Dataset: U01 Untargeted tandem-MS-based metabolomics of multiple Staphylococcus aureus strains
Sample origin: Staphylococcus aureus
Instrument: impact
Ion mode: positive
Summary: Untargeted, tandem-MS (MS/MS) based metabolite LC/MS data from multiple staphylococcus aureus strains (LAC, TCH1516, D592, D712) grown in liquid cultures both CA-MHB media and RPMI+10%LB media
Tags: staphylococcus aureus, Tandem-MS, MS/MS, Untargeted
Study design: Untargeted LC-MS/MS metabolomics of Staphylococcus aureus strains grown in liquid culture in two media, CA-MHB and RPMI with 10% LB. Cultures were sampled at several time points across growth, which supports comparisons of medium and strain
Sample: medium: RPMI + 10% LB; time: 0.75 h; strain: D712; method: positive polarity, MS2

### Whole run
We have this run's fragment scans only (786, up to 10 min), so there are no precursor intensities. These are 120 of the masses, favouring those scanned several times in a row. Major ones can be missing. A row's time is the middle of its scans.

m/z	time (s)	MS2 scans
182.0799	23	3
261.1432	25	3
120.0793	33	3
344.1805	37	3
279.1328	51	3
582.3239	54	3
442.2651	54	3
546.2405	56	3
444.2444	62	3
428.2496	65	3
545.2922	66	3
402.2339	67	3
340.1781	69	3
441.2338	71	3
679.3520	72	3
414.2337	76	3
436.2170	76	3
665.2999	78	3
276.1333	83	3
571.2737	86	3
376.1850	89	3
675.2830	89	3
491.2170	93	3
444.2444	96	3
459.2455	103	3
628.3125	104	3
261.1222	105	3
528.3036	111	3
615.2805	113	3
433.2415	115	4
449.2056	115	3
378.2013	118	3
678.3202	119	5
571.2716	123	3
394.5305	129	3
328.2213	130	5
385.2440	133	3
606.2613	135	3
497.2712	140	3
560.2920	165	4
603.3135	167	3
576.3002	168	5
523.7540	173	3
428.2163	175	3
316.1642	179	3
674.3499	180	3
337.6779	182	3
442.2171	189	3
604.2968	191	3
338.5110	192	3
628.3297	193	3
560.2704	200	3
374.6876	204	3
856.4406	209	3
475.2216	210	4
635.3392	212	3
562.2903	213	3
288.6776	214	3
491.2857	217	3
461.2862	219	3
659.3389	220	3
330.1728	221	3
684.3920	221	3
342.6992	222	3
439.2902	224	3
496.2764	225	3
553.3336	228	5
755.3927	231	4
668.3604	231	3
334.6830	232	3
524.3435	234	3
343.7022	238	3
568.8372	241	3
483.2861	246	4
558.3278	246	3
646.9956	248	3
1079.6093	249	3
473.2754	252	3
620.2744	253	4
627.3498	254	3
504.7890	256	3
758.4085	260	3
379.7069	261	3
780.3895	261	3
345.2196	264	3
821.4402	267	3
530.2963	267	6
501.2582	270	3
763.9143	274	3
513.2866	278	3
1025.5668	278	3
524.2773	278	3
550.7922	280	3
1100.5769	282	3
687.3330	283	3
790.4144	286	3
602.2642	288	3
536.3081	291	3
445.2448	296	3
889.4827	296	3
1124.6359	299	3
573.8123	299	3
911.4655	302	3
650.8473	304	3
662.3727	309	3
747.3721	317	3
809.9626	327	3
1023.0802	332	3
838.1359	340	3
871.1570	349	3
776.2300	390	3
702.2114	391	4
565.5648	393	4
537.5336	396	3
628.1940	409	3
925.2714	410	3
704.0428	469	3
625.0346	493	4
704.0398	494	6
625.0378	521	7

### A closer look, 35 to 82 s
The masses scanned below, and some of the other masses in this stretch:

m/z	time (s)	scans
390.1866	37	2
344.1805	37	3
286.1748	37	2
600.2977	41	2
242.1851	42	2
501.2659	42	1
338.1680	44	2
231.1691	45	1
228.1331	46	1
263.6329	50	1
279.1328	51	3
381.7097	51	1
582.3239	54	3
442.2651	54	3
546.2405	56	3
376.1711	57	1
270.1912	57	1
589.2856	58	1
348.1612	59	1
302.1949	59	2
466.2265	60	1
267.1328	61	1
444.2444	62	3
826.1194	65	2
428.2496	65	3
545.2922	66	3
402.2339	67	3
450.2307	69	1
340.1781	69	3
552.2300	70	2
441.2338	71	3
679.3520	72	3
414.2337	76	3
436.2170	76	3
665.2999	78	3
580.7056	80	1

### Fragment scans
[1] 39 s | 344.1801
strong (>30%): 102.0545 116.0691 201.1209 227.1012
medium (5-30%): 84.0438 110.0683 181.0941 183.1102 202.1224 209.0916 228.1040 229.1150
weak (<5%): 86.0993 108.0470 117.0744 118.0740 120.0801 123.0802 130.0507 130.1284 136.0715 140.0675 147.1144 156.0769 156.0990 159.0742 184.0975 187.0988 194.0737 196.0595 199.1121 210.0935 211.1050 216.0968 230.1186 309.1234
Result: Tentatively Glu-Val-Pro, CC(C)C(NC(=O)C(N)CCC(=O)O)C(=O)N1CCCC1C(=O)O or a related isomer (C15H25N3O6, [M+H]+). Likely class: Carboxylic acids and derivatives.
Assigned peaks:
  229.1150: C10H17N2O4+
  227.1012: C10H15N2O4+
  209.0916: C10H13N2O3+
  201.1209: C9H17N2O3+
  183.1102: C9H15N2O2+
  120.0801: C8H10N+
  116.0691: C5H10NO2+
  102.0545: C4H8NO2+
  84.0438: C4H6NO+

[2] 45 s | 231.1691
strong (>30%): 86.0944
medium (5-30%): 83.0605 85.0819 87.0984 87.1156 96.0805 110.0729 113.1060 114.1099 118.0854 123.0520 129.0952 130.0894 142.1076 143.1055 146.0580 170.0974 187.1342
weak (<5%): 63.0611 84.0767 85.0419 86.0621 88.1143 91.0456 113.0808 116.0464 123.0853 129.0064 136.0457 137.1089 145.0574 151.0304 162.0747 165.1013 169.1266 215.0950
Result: C11H23N2O3+; most likely C11H22N2O3 as [M+H]+. No structure assigned. Much of the strong signal is not assigned to this ion.

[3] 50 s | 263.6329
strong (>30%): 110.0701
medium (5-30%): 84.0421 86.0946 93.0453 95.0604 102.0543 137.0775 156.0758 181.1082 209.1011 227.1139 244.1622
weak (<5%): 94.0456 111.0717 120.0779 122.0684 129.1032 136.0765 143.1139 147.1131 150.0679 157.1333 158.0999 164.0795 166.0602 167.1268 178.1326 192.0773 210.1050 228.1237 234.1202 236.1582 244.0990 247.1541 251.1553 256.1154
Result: No confident formula. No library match.

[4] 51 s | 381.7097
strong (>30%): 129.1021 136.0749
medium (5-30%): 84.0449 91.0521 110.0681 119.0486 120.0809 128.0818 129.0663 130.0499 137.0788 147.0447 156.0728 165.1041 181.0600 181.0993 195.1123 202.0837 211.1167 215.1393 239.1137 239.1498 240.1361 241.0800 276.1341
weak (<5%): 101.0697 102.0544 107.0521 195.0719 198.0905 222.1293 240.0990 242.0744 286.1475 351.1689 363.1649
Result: By mass alone: 120.0809 C8H10N+, 84.0449 C4H6NO+. No confident formula. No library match.

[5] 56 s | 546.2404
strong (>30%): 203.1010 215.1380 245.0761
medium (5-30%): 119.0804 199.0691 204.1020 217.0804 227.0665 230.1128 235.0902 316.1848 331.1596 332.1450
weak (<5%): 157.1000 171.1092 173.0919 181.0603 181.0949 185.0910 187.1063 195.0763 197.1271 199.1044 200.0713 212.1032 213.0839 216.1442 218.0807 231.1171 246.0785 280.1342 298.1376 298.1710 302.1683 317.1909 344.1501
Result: C22H36N5O11+; most likely C22H35N5O11 as [M+H]+. No structure assigned.
Assigned peaks:
  316.1848: C14H26N3O5+
  302.1683: C13H24N3O5+
  245.0761: C9H13N2O6+
  235.0902: C8H15N2O6+
  230.1128: C9H16N3O4+
  227.0665: C9H11N2O5+
  217.0804: C8H13N2O5+
  215.1380: C10H19N2O3+
  203.1010: C8H15N2O4+
  199.0691: C8H11N2O4+
  195.0763: C9H11N2O3+
  185.0910: C8H13N2O3+
  157.1000: C12H13+
  119.0804: C4H11N2O2+
Possible structures for C22H35N5O11 [M+H]+ (probability):
  13% CC(C)C(NC(=O)C(CCC(=O)O)NC(=O)C(N)CC(=O)O)C(=O)N1CCCC1C(=O)NC(CO)C(=O)O (in silico)
  4% CC(C)C(NC(=O)C(CC(=O)O)NC(=O)C(N)CCC(=O)O)C(=O)N1CCCC1C(=O)NC(CO)C(=O)O (in silico)
  83% other

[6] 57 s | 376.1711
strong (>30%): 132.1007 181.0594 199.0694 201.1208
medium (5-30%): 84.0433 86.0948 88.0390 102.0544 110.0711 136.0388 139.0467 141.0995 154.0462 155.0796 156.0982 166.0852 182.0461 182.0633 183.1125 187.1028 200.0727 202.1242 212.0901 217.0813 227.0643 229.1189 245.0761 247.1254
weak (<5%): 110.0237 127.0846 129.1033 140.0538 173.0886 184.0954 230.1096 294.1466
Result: Tentatively Glu-Asp-Leu, CC(C)CC(NC(=O)C(CC(=O)O)NC(=O)C(N)CCC(=O)O)C(=O)O or a related isomer (C15H25N3O8, [M+H]+). Likely class: Polypeptides.
Assigned peaks:
  247.1254: C10H19N2O5+
  245.0761: C9H13N2O6+
  227.0643: C9H11N2O5+
  217.0813: C8H13N2O5+
  212.0901: C10H14NO4+
  201.1208: C9H17N2O3+
  199.0694: C8H11N2O4+
  183.1125: C9H15N2O2+
  181.0594: C8H9N2O3+
  166.0852: C9H12NO2+
  155.0796: C7H11N2O2+
  140.0538: C3H10NO5+
  136.0388: C7H6NO2+
  132.1007: C6H14NO2+
  110.0711: C5H8N3+
  110.0237: C5H4NO2+
  102.0544: C4H8NO2+
  88.0390: C3H6NO2+
  86.0948: C5H12N+
  84.0433: C4H6NO+
Possible structures for C15H25N3O8 [M+H]+ (probability):
  18% Glu-Asp-Leu, CC(C)CC(NC(=O)C(CC(=O)O)NC(=O)C(N)CCC(=O)O)C(=O)O
  8% Glu-Asp-Ile, CCC(C)C(NC(=O)C(CC(=O)O)NC(=O)C(N)CCC(=O)O)C(=O)O
  74% other

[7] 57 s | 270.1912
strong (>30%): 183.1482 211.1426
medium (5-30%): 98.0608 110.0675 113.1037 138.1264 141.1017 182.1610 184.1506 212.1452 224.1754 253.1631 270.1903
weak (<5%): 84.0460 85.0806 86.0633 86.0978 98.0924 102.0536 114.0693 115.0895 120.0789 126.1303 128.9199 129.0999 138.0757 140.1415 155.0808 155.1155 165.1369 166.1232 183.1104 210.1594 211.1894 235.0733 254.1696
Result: Tentatively cyclo(L-Leu-Arg), CC(C)CC1NC(=O)C(CCCNC(=N)N)NC1=O or a related isomer (C12H23N5O2, [M+H]+). Likely class: Carboxylic acids and derivatives.
Assigned peaks:
  270.1903: C12H24N5O2+ (precursor)
  253.1631: C12H21N4O2+ (loss of NH3)
  211.1426: C11H19N2O2+ (loss of CH5N3)
  183.1482: C10H19N2O+ (loss of C2H5N3O)
  141.1017: C7H13N2O+
  138.1264: C9H16N+
  98.0608: C5H8NO+
Possible structures for C12H23N5O2 [M+H]+ (probability):
  36% cyclo(L-Leu-Arg), CC(C)CC1NC(=O)C(CCCNC(=N)N)NC1=O
  8% CCC(C)C1NC(=O)C(CCCNC(=N)N)NC1=O (in silico)
  56% other

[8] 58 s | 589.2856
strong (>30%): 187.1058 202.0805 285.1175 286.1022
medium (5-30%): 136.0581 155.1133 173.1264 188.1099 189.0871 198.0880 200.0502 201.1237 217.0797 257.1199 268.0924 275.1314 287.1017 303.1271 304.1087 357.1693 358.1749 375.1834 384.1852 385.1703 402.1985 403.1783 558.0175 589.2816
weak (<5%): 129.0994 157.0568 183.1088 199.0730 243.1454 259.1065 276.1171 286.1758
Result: Ion formula probably C24H41N6O11+.
Assigned peaks:
  589.2816: C24H41N6O11+ (precursor)
  286.1022: C11H16N3O6+
  276.1171: C10H18N3O6+
  268.0924: C11H14N3O5+
  259.1065: C14H15N2O3+
  217.0797: C8H13N2O5+
  202.0805: C7H12N3O4+
  201.1237: C9H17N2O3+
  200.0502: C3H10N3O7+
  187.1058: C8H15N2O3+
  183.1088: C4H15N4O4+
  173.1264: C8H17N2O2+

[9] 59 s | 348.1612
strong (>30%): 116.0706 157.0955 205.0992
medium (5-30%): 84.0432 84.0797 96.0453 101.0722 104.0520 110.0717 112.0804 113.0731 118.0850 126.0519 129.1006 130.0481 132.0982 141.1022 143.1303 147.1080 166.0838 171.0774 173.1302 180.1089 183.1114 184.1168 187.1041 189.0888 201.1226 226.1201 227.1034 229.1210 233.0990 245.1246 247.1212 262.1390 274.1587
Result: Ion formula probably C14H26N3O5S+. This scan alone may not settle the call.
Assigned peaks:
  262.1390: C10H20N3O5+ (loss of C4H6S)
  227.1034: C7H19N2O4S+
  226.1201: C7H20N3O3S+
  205.0992: C8H17N2O2S+
  201.1226: C9H17N2O3+
  189.0888: C12H13O2+
  183.1114: C9H15N2O2+
  173.1302: C13H17+
  157.0955: C7H13N2O2+
  141.1022: C7H13N2O+
  130.0481: C5H8NO3+
  129.1006: C6H13N2O+
  118.0850: C5H12NO2+
  116.0706: C5H10NO2+
  104.0520: C4H10NS+
  84.0797: C5H10N+
  84.0432: C4H6NO+
Possible structures for C14H25N3O5S [M+H]+ (probability):
  31% Thr-Met-Pro, CSCCC(NC(=O)C(N)C(C)O)C(=O)N1CCCC1C(=O)O
  69% other

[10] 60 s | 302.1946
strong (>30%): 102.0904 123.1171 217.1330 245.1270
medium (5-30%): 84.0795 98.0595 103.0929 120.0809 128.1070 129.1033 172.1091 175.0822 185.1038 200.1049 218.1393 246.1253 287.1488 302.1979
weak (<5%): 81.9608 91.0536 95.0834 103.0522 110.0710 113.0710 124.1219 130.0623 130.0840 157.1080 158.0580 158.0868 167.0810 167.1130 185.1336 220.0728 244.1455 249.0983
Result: Composition C15H28NO5+; not identified further. This scan alone may not settle the call.
Assigned peaks:
  302.1979: C15H28NO5+ (precursor)
  200.1049: C13H14NO+
  158.0580: C10H8NO+
  128.1070: C7H14NO+
  123.1171: C9H15+
  120.0809: C8H10N+
  102.0904: C5H12NO+
  98.0595: C5H8NO+
  84.0795: C5H10N+

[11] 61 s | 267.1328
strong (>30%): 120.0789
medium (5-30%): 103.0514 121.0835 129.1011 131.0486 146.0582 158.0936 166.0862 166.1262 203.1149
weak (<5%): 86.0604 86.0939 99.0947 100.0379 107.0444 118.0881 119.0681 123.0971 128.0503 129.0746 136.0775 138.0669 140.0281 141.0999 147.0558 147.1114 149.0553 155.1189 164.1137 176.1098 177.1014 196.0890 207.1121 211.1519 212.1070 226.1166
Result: Ion formula probably C13H19N2O4+. Likely class: Carboxylic acids and derivatives.
Assigned peaks:
  203.1149: C12H15N2O+ (loss of CH2O2 + H2O)
  166.0862: C9H12NO2+
  149.0553: C4H9N2O4+
  146.0582: C9H8NO+
  131.0486: C9H7O+
  129.1011: C6H13N2O+
  120.0789: C8H10N+
  86.0604: C4H8NO+

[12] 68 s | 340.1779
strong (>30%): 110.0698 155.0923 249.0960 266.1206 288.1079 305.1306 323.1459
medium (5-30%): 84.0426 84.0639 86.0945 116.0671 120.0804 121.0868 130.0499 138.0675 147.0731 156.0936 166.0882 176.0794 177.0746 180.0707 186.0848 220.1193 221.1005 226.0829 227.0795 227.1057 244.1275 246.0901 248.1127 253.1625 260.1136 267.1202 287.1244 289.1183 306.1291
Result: Likely metal adduct ion.

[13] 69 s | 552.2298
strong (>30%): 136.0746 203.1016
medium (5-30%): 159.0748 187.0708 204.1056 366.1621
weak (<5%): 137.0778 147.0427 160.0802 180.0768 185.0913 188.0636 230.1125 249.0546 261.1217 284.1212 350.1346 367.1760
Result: Tentatively CC(NC(=O)C(N)CC(=O)O)C(=O)NC(Cc1ccc(O)cc1)C(=O)N1CCCC1C(=O)NC(CO)C(=O)O or a related isomer (C24H33N5O10, [M+H]+). Likely class: Polypeptides.
Assigned peaks:
  203.1016: C8H15N2O4+
  187.0708: C7H11N2O4+
  159.0748: C6H11N2O3+
  136.0746: C8H10NO+

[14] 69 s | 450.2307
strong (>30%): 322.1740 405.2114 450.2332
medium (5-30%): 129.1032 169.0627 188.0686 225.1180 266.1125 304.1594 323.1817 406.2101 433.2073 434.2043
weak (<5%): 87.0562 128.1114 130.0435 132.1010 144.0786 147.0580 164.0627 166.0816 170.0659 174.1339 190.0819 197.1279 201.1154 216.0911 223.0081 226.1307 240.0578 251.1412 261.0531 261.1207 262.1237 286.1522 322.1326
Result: C19H33N5NaO6+; most likely C19H33N5O6 as [M+Na]+. No structure assigned. This scan alone may not settle the call.
Assigned peaks:
  450.2332: C19H33N5NaO6+ (precursor)
  405.2114: C18H30N4NaO5+ (loss of CH3NO)
  266.1125: C12H16N3O4+
  240.0578: C7H11N3NaO5+
  174.1339: C6H16N5O+
  132.1010: C6H14NO2+
Possible structures for C19H33N5O6 [M+Na]+ (probability):
  12% CC(C)CC(NC(=O)C(C)N)C(=O)N1CCCC1C(=O)NC(CCC(N)=O)C(=O)O (in silico)
  4% CCC(C)C(NC(=O)C(C)N)C(=O)N1CCCC1C(=O)NC(CCC(N)=O)C(=O)O (in silico)
  84% other

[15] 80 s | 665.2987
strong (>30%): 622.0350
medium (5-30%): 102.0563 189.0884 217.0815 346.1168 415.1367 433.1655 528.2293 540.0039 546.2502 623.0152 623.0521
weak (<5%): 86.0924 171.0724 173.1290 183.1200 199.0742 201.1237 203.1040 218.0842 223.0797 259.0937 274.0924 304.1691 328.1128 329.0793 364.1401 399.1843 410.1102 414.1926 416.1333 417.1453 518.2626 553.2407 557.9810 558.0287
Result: Ion formula probably C26H45N6O14+. This scan alone may not settle the call. Much of the strong signal is not assigned to this ion.

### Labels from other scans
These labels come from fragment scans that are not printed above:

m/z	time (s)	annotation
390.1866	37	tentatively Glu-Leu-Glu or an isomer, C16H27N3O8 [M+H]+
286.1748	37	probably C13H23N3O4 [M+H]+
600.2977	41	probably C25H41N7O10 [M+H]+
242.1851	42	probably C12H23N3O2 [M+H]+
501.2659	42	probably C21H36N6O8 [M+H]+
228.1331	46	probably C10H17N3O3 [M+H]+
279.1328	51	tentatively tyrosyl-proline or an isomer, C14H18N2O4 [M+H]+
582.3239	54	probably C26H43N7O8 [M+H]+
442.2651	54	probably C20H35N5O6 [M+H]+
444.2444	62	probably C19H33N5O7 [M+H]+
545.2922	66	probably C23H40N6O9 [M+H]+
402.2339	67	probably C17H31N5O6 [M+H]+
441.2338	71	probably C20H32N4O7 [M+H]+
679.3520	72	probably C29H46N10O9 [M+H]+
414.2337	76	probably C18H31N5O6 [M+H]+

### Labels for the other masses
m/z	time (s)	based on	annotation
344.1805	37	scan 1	tentatively Glu-Val-Pro or an isomer, C15H25N3O6 [M+H]+
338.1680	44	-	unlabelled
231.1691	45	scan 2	probably C11H22N2O3 [M+H]+ (the spectrum may be mixed)
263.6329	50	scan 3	unlabelled
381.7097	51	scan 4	unlabelled
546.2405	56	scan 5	probably C22H35N5O11 [M+H]+
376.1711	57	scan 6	tentatively Glu-Asp-Leu or an isomer, C15H25N3O8 [M+H]+
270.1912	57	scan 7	tentatively cyclo(L-Leu-Arg) or an isomer, C12H23N5O2 [M+H]+
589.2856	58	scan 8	tentatively C24H41N6O11+
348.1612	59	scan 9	tentatively C14H26N3O5S+
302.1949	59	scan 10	probably C15H28NO5+
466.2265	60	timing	probably [M+Na]+ of the molecule that gives 444.2444 (C19H33N5O7)
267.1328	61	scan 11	tentatively C13H19N2O4+
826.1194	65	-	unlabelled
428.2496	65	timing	probably [M+H]+ of the molecule that gives 450.2307 (C19H33N5O6)
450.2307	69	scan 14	probably C19H33N5O6 [M+Na]+
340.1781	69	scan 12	probably a metal adduct ion
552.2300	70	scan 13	tentatively CC(NC(=O)C(N)CC(=O)O)C(=O)NC(Cc1ccc(O)cc1)C(=O)N1CCCC1C(=O)NC(CO)C(=O)O or an isomer, C24H33N5O10 [M+H]+
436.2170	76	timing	probably [M+Na]+ of the molecule that gives 414.2337 (C18H31N5O6)
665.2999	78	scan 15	tentatively C26H45N6O14+ (the spectrum may be mixed)
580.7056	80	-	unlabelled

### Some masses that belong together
- At 62 s, 2 masses probably come from one molecule, C19H33N5O7: 444.2444 [M+H]+ and 466.2265 [M+Na]+.
- At 69 s, 2 masses probably come from one molecule, C19H33N5O6: 450.2307 [M+Na]+ and 428.2496 [M+H]+.
- At 76 s, 2 masses probably come from one molecule, C18H31N5O6: 414.2337 [M+H]+ and 436.2170 [M+Na]+.